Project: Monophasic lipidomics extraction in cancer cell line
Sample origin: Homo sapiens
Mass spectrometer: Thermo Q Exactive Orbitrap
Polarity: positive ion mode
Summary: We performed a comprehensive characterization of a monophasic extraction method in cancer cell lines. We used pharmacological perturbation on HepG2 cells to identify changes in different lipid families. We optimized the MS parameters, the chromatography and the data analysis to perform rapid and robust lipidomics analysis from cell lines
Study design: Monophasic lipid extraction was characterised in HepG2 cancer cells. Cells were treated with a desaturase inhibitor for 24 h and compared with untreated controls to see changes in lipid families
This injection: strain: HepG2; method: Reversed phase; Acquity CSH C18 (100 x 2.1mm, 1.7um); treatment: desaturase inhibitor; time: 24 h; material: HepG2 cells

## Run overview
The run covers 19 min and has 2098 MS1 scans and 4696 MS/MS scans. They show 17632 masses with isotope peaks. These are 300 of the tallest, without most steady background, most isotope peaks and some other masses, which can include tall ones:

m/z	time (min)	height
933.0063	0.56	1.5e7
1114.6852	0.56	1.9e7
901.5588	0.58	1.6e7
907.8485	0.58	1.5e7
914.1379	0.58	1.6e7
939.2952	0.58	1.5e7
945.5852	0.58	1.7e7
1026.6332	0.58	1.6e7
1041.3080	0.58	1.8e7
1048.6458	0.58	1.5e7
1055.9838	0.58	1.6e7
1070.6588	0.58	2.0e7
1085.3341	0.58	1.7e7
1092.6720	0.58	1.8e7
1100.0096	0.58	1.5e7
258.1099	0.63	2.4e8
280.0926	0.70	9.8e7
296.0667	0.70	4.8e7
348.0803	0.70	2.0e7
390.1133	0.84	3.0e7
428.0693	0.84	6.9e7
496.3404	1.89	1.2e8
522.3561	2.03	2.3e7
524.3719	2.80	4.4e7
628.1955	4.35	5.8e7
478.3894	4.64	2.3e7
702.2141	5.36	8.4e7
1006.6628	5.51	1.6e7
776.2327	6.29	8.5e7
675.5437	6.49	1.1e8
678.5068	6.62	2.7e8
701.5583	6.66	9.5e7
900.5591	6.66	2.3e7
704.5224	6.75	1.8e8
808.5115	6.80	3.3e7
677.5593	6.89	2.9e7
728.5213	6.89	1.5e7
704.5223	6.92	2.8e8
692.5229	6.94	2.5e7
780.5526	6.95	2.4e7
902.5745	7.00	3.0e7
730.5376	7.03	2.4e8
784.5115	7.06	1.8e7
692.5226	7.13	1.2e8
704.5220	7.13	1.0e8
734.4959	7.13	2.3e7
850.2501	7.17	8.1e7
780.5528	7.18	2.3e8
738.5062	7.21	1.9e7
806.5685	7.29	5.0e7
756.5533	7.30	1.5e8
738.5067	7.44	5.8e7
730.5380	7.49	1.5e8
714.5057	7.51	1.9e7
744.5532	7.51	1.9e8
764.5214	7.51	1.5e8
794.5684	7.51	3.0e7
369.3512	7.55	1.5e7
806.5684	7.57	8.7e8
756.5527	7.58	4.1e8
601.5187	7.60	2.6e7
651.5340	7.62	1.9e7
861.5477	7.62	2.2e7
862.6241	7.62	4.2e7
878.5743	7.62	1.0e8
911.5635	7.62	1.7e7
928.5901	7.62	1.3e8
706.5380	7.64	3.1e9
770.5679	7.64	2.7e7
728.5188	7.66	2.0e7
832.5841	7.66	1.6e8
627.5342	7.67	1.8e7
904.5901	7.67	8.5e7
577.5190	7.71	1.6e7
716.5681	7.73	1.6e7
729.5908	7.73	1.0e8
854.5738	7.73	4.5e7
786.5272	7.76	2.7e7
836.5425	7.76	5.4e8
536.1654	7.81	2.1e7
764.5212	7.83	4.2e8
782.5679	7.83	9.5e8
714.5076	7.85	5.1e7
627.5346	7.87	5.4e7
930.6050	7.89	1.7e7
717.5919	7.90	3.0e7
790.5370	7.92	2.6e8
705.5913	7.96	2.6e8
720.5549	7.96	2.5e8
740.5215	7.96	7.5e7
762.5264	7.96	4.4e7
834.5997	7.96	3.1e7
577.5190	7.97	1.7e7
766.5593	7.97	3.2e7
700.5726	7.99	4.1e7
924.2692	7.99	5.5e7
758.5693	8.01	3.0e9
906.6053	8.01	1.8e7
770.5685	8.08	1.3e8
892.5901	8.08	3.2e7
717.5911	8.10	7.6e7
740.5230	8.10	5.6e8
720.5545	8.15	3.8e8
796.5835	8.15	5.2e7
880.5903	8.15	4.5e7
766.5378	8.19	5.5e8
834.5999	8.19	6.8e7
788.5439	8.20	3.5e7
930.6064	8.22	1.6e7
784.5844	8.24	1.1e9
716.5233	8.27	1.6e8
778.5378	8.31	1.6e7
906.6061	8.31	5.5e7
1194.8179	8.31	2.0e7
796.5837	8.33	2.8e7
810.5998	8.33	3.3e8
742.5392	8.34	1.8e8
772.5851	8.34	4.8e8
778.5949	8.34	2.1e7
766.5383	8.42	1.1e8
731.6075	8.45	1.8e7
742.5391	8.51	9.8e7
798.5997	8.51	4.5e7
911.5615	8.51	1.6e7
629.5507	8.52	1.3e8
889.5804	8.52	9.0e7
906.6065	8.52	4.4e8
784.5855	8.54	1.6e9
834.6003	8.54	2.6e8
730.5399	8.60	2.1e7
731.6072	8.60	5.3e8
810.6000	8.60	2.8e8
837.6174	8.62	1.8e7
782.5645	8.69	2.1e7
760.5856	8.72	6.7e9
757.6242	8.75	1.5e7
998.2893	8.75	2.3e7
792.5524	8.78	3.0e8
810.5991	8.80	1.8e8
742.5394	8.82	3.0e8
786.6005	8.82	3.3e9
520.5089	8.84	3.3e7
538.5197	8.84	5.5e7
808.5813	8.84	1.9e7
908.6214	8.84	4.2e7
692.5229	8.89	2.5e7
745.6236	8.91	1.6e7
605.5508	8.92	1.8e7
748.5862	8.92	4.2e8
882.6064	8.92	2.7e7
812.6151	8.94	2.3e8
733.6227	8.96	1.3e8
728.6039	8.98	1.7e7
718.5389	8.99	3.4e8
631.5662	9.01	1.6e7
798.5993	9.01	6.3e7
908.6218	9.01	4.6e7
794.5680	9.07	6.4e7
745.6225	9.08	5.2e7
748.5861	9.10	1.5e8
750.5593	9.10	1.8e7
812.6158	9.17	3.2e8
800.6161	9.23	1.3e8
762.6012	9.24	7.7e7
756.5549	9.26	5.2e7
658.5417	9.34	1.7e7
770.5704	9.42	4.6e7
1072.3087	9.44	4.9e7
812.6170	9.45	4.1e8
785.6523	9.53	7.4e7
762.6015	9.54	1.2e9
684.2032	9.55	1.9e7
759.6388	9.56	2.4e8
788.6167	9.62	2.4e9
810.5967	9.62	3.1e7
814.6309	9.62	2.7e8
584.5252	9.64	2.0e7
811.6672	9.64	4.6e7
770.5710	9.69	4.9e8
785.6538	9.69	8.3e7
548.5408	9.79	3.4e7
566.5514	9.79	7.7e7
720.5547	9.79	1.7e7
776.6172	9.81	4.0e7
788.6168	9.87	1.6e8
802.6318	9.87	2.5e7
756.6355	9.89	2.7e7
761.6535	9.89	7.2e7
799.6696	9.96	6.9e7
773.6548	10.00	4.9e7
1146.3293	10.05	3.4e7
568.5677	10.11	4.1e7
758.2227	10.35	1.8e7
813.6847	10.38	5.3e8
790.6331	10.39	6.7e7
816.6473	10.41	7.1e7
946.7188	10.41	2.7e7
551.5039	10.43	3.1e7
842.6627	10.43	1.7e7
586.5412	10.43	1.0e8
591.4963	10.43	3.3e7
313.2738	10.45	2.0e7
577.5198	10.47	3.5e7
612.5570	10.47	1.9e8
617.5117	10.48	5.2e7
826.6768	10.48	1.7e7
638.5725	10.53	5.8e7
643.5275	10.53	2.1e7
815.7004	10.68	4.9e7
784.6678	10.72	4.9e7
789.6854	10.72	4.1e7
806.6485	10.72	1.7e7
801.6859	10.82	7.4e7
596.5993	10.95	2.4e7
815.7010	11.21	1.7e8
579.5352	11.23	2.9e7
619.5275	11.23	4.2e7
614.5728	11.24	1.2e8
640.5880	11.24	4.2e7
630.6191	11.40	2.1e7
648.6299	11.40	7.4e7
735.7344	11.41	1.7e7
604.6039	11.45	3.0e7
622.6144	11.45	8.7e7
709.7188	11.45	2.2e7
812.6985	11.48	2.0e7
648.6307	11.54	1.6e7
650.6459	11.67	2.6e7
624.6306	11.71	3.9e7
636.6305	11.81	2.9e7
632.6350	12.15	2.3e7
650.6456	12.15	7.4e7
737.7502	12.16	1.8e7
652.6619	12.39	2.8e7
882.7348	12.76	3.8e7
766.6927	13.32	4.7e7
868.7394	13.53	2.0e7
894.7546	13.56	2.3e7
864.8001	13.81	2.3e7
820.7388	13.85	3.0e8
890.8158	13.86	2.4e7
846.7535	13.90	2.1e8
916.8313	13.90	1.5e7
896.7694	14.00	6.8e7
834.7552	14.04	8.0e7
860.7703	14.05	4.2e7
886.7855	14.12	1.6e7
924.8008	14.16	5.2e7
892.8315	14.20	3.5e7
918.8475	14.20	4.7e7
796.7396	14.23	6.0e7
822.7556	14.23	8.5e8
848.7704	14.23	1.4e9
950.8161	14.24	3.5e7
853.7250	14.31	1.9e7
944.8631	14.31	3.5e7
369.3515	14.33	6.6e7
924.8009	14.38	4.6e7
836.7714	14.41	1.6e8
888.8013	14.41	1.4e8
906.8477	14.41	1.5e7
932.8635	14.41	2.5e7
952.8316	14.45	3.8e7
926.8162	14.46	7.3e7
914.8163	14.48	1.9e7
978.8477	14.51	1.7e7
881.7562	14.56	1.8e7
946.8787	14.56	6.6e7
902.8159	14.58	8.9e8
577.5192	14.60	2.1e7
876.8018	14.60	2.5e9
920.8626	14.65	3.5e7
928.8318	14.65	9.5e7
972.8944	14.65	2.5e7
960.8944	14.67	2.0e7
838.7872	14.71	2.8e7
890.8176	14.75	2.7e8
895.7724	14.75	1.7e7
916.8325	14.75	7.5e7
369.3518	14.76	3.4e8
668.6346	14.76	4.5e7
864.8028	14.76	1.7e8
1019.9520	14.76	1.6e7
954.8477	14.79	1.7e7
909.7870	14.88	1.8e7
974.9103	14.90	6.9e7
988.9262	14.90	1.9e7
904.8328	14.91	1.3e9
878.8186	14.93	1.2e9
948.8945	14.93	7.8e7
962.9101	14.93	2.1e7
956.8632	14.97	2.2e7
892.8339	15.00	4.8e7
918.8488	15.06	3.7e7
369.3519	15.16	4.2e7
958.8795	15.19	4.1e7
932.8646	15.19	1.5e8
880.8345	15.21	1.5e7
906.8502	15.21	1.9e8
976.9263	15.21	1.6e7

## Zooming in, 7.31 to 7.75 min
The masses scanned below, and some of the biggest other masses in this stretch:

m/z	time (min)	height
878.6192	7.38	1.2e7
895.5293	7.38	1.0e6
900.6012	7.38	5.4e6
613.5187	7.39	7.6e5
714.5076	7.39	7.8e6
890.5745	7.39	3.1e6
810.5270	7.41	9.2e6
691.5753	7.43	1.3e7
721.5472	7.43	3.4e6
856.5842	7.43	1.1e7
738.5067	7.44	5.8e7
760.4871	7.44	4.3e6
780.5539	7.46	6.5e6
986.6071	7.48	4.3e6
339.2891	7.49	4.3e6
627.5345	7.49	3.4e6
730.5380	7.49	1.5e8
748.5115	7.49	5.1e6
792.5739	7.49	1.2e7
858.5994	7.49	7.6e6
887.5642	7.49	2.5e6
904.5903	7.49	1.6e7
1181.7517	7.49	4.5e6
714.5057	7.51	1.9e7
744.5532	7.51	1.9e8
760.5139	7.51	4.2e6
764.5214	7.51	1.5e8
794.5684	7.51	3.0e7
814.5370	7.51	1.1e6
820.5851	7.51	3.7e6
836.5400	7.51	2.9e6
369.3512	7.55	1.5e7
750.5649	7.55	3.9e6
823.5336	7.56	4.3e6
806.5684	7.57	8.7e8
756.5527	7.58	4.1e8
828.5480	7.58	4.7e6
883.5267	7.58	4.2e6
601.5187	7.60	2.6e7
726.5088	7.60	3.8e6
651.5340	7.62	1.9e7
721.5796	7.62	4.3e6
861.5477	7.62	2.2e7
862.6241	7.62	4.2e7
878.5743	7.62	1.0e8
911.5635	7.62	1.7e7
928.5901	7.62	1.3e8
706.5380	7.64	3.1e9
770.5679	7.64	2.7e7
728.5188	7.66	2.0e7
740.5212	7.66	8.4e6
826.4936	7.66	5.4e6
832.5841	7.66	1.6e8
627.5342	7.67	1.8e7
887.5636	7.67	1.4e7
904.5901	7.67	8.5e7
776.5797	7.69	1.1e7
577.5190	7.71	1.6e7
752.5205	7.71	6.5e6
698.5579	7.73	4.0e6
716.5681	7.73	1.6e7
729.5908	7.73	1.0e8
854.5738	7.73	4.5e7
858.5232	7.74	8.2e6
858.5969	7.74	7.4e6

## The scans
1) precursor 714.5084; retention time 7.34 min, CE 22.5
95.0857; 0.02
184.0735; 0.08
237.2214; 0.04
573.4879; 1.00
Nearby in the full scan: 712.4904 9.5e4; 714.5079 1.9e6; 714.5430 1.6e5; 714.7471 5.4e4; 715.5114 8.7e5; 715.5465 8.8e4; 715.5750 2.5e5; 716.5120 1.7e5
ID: Ion formula probably C39H73NO8P+.
Fragment ions:
m/z 184.0735 C5H15NO4P+
m/z 573.4879 C37H65O4+

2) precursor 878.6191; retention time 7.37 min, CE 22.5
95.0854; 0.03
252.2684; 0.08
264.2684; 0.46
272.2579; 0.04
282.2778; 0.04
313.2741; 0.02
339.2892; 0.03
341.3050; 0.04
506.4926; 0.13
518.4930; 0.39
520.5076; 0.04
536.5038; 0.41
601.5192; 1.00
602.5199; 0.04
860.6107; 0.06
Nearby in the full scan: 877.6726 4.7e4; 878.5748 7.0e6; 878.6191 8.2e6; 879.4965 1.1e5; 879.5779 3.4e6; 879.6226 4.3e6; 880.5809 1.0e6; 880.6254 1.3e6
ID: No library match. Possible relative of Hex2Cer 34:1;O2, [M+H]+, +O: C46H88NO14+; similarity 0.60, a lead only. Formula: undetermined.

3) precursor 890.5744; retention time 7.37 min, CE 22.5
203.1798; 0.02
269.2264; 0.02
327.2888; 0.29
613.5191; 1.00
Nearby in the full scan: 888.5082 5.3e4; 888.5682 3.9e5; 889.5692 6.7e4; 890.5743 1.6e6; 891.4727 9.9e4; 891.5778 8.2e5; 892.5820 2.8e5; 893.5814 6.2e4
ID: PI 37:4, C46H81O13P, [M+NH4]+; phosphatidylinositol by its class-specific fragments.
Fragment ions:
m/z 327.2888 C20H39O3+
m/z 613.5191 C40H69O4+

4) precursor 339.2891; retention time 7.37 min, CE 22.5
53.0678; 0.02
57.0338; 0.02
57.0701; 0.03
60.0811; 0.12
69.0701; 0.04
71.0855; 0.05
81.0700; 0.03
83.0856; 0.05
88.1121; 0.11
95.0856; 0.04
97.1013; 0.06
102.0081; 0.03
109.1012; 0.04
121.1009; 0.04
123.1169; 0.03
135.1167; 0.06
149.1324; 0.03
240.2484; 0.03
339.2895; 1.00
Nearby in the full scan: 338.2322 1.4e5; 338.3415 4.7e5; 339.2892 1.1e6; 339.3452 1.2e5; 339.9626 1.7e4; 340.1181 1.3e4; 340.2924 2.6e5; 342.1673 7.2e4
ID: The ion is C21H39O3+. Likely class: Glycerolipids. May be an in-source fragment.
Fragment ions:
m/z 57.0338 C3H5O+
m/z 57.0701 C4H9+
m/z 69.0701 C5H9+
m/z 71.0855 C5H11+
m/z 81.0700 C6H9+
m/z 83.0856 C6H11+
m/z 95.0856 C7H11+
m/z 97.1013 C7H13+
m/z 109.1012 C8H13+
m/z 121.1009 C9H13+
m/z 123.1169 C9H15+
m/z 135.1167 C10H15+
m/z 149.1324 C11H17+
m/z 339.2895 precursor

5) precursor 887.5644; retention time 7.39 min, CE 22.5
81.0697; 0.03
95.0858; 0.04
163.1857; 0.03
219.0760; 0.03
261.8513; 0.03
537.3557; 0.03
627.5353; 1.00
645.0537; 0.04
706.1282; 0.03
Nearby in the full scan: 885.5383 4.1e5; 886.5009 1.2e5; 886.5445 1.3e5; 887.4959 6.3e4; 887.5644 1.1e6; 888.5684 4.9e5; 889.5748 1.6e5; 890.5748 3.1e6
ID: Ion C47H84O13P+, likely [M+H]+ of C47H83O13P; structure open.
Fragment ions:
m/z 627.5353 C41H71O4+

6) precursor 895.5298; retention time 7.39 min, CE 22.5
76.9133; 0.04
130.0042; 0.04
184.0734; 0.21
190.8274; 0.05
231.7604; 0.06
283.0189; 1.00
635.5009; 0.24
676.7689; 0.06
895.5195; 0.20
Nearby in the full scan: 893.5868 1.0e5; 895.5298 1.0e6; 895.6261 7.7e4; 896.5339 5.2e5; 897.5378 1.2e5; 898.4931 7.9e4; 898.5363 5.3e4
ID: Elutes with scan 3, and the two masses fit one molecule, C46H81O13P, as [M+NH4]+ there and [M+Na]+ here. The ion is then C46H81NaO13P+.
Fragment ions:
m/z 283.0189 C6H13NaO9P+

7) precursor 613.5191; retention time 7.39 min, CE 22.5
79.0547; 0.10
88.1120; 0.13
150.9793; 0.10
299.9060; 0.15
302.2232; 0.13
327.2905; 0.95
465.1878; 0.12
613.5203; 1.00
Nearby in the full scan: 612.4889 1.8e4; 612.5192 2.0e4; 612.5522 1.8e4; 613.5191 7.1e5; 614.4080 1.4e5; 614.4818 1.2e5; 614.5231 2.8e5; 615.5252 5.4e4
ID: Elutes with scan 3, which has this ion among its fragments, so it may be a piece formed before the scan. Without that clue: Ion formula probably C40H69O4+. A better scan would help confirm this.
Fragment ions:
m/z 79.0547 C6H7+
m/z 302.2232 C20H30O2+•
m/z 327.2905 C20H39O3+
m/z 613.5203 precursor

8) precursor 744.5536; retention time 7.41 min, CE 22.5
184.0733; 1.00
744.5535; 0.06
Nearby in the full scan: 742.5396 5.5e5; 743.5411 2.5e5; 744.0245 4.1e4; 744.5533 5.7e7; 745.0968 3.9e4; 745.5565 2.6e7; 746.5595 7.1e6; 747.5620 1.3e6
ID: Ion C41H79NO8P+, likely [M+H]+ of C41H78NO8P; structure open. Likely class: Glycerophospholipids.
Fragment ions:
m/z 184.0733 C5H15NO4P+
m/z 744.5535 precursor

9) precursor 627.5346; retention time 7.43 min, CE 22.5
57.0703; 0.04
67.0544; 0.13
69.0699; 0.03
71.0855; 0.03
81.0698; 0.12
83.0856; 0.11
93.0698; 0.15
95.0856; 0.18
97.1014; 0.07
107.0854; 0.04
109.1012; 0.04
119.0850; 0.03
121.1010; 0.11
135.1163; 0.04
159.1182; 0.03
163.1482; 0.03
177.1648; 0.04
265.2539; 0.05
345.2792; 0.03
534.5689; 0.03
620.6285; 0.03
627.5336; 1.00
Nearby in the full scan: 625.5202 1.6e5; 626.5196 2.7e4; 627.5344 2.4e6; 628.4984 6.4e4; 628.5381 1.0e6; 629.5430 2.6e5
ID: Comes out with scan 5, which has this ion among its fragments, so it may be a piece broken off in the ion source. Without that clue: Ion C41H71O4+, likely [M+H-H2O]+ of C41H72O5; structure open. Likely class: Glycerolipids.
Fragment ions:
m/z 57.0703 C4H9+
m/z 67.0544 C5H7+
m/z 69.0699 C5H9+
m/z 71.0855 C5H11+
m/z 81.0698 C6H9+
m/z 83.0856 C6H11+
m/z 93.0698 C7H9+
m/z 95.0856 C7H11+
m/z 97.1014 C7H13+
m/z 107.0854 C8H11+
m/z 109.1012 C8H13+
m/z 119.0850 C9H11+
m/z 121.1010 C9H13+
m/z 135.1163 C10H15+
m/z 163.1482 C12H19+
m/z 177.1648 C13H21+
m/z 265.2539 C18H33O+
m/z 345.2792 C23H37O2+
m/z 627.5336 precursor

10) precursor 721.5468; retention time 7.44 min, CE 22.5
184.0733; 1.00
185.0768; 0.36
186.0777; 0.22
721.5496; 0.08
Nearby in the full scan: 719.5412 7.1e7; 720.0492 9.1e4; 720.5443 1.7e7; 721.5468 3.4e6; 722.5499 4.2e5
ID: Tentatively the lipid PC 30:1 (C38H74NO8P, [M+NH4]+). Another ion of the same compound would help confirm this.
Fragment ions:
m/z 184.0733 C5H15NO4P+
m/z 721.5496 precursor

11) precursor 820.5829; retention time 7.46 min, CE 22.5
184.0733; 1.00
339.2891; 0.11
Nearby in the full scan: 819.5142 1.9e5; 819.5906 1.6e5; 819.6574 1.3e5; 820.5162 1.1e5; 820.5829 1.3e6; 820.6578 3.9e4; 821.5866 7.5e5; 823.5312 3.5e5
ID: Ion formula probably C47H83NO8P+.
Fragment ions:
m/z 184.0733 C5H15NO4P+
m/z 339.2891 C21H39O3+

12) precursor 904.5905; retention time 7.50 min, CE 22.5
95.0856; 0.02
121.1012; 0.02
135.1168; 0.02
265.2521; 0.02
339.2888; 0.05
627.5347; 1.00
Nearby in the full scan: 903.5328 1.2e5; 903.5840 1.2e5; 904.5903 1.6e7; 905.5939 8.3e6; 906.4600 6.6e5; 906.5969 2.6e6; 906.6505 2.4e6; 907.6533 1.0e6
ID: Appears at about the same time as scan 5, and the two masses fit one molecule, C47H83O13P, as [M+H]+ there and [M+NH4]+ here. Level 3: PI 38:4 | C47H83O13P | [M+NH4]+. Only the total of carbons and double bonds is known.
Fragment ions:
m/z 339.2888 C21H39O3+
m/z 627.5347 C41H71O4+

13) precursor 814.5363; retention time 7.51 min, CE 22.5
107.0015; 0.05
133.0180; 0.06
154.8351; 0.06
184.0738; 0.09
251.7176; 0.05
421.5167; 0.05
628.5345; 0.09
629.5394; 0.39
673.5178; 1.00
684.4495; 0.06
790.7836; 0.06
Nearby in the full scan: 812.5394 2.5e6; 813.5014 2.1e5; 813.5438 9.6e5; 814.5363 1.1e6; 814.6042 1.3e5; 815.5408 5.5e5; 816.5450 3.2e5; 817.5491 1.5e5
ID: Ion formula probably C47H77NO8P+.

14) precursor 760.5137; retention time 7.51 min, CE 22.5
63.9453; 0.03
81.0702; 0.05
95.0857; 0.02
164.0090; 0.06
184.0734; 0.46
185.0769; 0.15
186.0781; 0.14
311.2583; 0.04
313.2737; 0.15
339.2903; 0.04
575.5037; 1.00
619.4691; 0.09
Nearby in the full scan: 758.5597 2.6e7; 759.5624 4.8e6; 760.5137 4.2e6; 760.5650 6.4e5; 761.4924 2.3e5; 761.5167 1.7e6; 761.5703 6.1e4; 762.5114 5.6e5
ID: Fragments are those of a phosphatidylserine. Mass fits PS 34:2, C40H74NO10P, as [M+H]+.
Fragment ions:
m/z 81.0702 C6H9+
m/z 311.2583 C19H35O3+
m/z 313.2737 C19H37O3+
m/z 575.5037 C37H67O4+
m/z 619.4691 C34H68O7P+

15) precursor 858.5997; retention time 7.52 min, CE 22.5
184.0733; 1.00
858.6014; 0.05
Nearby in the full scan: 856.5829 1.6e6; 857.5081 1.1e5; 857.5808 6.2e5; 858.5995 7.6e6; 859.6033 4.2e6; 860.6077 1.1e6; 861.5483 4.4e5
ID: Ion C50H85NO8P+, likely [M+H]+ of C50H84NO8P; structure open. Likely class: Glycerophospholipids. A better scan would help confirm this.
Fragment ions:
m/z 184.0733 C5H15NO4P+
m/z 858.6014 precursor

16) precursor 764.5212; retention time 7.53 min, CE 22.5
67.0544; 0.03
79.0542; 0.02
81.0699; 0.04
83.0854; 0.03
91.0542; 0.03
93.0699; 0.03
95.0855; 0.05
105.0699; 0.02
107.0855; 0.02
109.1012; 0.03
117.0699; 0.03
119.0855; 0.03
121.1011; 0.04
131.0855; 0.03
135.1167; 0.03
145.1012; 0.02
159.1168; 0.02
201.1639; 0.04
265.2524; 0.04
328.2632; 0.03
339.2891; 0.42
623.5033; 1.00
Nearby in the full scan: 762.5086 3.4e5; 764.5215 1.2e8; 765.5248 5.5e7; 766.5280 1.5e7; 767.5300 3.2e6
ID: Level 3: PE 38:6 | C43H74NO8P | [M+H]+. Only the total of carbons and double bonds is known.
Fragment ions:
m/z 81.0699 C6H9+
m/z 95.0855 C7H11+
m/z 265.2524 C18H33O+
m/z 339.2891 C21H39O3+
m/z 623.5033 C41H67O4+

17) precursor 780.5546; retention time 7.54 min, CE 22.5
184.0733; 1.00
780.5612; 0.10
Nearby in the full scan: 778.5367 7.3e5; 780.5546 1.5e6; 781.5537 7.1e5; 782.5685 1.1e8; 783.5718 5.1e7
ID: Ion C44H79NO8P+, likely [M+H]+ of C44H78NO8P; structure open. Likely class: Glycerophospholipids.
Fragment ions:
m/z 184.0733 C5H15NO4P+
m/z 780.5612 precursor

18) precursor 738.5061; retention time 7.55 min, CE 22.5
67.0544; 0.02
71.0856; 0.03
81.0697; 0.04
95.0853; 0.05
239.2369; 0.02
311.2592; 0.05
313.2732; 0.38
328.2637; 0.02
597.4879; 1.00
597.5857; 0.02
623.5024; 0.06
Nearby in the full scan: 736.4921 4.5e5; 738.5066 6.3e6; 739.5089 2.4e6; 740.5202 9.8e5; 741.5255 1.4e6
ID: PE 36:5, C41H72NO8P, [M+H]+; phosphatidylethanolamine by its class-specific fragments.
Fragment ions:
m/z 81.0697 C6H9+
m/z 95.0853 C7H11+
m/z 311.2592 C19H35O3+
m/z 313.2732 C19H37O3+
m/z 597.4879 C39H65O4+

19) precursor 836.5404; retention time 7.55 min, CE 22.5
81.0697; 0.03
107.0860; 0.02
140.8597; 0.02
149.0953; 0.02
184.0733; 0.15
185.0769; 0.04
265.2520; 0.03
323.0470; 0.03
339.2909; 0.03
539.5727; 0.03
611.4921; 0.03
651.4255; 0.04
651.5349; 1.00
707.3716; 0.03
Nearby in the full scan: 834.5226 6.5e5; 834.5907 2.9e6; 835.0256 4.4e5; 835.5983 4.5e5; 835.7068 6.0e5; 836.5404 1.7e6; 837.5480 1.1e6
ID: [M+H]+ of PS 40:6, C46H78NO10P (rule-based lipid annotation).

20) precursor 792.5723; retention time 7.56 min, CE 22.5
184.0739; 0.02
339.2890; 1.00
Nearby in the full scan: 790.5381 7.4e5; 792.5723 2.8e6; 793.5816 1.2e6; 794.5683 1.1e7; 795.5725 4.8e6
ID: Ion formula probably C42H83NO10P+.
Fragment ions:
m/z 339.2890 C21H39O3+

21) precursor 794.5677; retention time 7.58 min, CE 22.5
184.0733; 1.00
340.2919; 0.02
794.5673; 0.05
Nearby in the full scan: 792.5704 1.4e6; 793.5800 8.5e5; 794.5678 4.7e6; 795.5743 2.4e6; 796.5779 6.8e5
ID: Ion C45H81NO8P+, likely [M+H]+ of C45H80NO8P; structure open. Likely class: Glycerophospholipids.
Fragment ions:
m/z 184.0733 C5H15NO4P+
m/z 794.5673 precursor

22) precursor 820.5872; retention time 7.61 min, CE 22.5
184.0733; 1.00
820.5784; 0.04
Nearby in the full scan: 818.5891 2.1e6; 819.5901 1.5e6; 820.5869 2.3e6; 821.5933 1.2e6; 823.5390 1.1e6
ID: Ion formula probably C47H83NO8P+.
Fragment ions:
m/z 184.0733 C5H15NO4P+
m/z 820.5784 precursor

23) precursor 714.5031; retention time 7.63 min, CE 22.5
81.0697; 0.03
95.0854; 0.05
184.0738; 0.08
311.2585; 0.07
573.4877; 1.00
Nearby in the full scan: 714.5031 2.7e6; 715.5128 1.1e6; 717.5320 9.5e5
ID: The ion is C39H73NO8P+. Likely class: Glycerophospholipids.
Fragment ions:
m/z 95.0854 C7H11+
m/z 184.0738 C5H15NO4P+
m/z 311.2585 C19H35O3+
m/z 573.4877 C37H65O4+

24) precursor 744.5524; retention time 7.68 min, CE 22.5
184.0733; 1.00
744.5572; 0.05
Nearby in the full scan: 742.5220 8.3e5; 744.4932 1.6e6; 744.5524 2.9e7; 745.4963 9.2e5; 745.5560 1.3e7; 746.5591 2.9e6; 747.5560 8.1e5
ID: Ion C41H79NO8P+, likely [M+H]+ of C41H78NO8P; structure open.
Fragment ions:
m/z 184.0733 C5H15NO4P+
m/z 744.5572 precursor

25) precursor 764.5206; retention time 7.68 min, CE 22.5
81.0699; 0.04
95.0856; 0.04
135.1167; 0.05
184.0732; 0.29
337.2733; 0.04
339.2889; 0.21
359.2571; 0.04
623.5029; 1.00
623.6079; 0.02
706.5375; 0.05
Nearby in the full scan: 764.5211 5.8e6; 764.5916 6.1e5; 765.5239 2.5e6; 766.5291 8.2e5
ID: The ion is C43H75NO8P+. Likely class: Glycerophospholipids.
Fragment ions:
m/z 135.1167 C10H15+
m/z 184.0732 C5H15NO4P+
m/z 337.2733 C21H37O3+
m/z 339.2889 C21H39O3+
m/z 623.5029 C41H67O4+

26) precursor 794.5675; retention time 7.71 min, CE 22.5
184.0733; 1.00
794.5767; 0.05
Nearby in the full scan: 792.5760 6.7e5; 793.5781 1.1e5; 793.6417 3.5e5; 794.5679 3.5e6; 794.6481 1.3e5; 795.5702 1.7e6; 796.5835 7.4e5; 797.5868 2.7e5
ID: Ion formula probably C45H81NO8P+.
Fragment ions:
m/z 184.0733 C5H15NO4P+
m/z 794.5767 precursor

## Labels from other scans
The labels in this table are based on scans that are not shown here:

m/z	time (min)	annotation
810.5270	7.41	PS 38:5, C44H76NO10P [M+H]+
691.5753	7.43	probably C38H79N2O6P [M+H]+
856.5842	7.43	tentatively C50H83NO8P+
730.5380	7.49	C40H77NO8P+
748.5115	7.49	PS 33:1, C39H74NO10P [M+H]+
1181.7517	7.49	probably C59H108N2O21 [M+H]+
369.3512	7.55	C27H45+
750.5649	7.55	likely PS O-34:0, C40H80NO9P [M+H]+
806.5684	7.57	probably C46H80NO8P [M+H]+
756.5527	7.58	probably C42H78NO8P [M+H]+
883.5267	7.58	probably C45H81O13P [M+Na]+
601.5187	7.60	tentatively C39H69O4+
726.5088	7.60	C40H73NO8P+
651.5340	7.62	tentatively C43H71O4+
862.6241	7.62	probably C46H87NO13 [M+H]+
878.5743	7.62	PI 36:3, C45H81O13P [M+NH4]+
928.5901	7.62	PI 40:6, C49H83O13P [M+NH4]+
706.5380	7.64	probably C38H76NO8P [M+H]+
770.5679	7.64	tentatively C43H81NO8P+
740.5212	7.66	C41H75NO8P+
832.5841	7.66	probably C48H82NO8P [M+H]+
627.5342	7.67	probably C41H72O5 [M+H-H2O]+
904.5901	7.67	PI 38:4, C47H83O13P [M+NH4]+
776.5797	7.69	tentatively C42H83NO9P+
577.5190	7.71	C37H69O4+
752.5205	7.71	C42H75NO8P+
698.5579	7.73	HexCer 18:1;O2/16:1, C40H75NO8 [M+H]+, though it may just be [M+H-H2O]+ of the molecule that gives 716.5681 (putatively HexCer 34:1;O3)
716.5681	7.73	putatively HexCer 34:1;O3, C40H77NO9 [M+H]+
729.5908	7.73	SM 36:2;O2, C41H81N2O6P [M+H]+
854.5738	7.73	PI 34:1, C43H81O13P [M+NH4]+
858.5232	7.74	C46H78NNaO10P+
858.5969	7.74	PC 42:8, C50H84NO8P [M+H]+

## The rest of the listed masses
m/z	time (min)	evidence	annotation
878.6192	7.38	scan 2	not assigned
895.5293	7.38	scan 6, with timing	probably [M+Na]+ of the molecule that gives 890.5745 (PI 37:4)
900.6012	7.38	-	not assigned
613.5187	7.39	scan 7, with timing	C40H69O4+, probably an in-source fragment of the molecule that gives 890.5745 (PI 37:4)
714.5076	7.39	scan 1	tentatively C39H73NO8P+
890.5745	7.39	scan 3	PI 37:4, C46H81O13P [M+NH4]+
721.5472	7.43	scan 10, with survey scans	probably an isotope peak of 718.5385, and not the ion that its scan alone suggests
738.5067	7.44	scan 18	PE 36:5, C41H72NO8P [M+H]+
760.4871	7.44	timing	probably [M+Na]+ of the molecule that gives 738.5067 (PE 36:5)
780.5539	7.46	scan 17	probably C44H78NO8P [M+H]+
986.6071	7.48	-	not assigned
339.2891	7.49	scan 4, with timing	C21H39O3+, probably an in-source fragment of the molecule that gives 764.5214 (PE 38:6)
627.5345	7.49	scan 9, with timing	C41H71O4+, probably an in-source fragment of the molecule that gives 904.5903 (PI 38:4)
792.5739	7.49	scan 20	tentatively C42H83NO10P+
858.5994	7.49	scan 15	probably C50H84NO8P [M+H]+
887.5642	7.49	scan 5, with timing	probably [M+H]+ of the molecule that gives 904.5903 (PI 38:4)
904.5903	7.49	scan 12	PI 38:4, C47H83O13P [M+NH4]+
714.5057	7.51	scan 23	C39H73NO8P+
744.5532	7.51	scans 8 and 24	probably C41H78NO8P [M+H]+
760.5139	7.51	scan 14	PS 34:2, C40H74NO10P [M+H]+
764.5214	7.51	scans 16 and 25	PE 38:6, C43H74NO8P [M+H]+
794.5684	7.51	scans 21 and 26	probably C45H80NO8P [M+H]+
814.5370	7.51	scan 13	tentatively C47H77NO8P+
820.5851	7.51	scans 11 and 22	tentatively C47H83NO8P+
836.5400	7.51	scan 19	PS 40:6, C46H78NO10P [M+H]+
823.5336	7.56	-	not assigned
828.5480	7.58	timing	probably [M+Na]+ of the molecule that gives 806.5684 (C46H80NO8P)
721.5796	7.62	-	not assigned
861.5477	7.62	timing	probably [M+H]+ of the molecule that gives 878.5743 (PI 36:3)
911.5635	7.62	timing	probably [M+H]+ of the molecule that gives 928.5901 (PI 40:6)
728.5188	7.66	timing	probably [M+Na]+ of the molecule that gives 706.5380 (C38H76NO8P)
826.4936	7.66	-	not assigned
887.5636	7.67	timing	probably [M+H]+ of the molecule that gives 904.5901 (PI 38:4)

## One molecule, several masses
- At 7.39 min, 3 masses probably come from one molecule, PI 37:4 (C46H81O13P): 890.5745 [M+NH4]+, 895.5293 [M+Na]+ and 613.5187 fragment.
- At 7.44 min, 2 masses probably come from one molecule, PE 36:5 (C41H72NO8P): 738.5067 [M+H]+ and 760.4871 [M+Na]+.
- At 7.49 min, 3 masses probably come from one molecule, PI 38:4 (C47H83O13P): 904.5903 [M+NH4]+, 887.5642 [M+H]+ and 627.5345 fragment.
- At 7.51 min, 2 masses probably come from one molecule, PE 38:6 (C43H74NO8P): 764.5214 [M+H]+ and 339.2891 fragment.
- At 7.57 min, 2 masses probably come from one molecule, C46H80NO8P: 806.5684 [M+H]+ and 828.5480 [M+Na]+.
- At 7.62 min, 2 masses probably come from one molecule, PI 40:6 (C49H83O13P): 928.5901 [M+NH4]+ and 911.5635 [M+H]+.
- At 7.62 min, 2 masses probably come from one molecule, PI 36:3 (C45H81O13P): 878.5743 [M+NH4]+ and 861.5477 [M+H]+.
- At 7.64 min, 2 masses probably come from one molecule, C38H76NO8P: 706.5380 [M+H]+ and 728.5188 [M+Na]+.
- At 7.67 min, 2 masses probably come from one molecule, PI 38:4 (C47H83O13P): 904.5901 [M+NH4]+ and 887.5636 [M+H]+.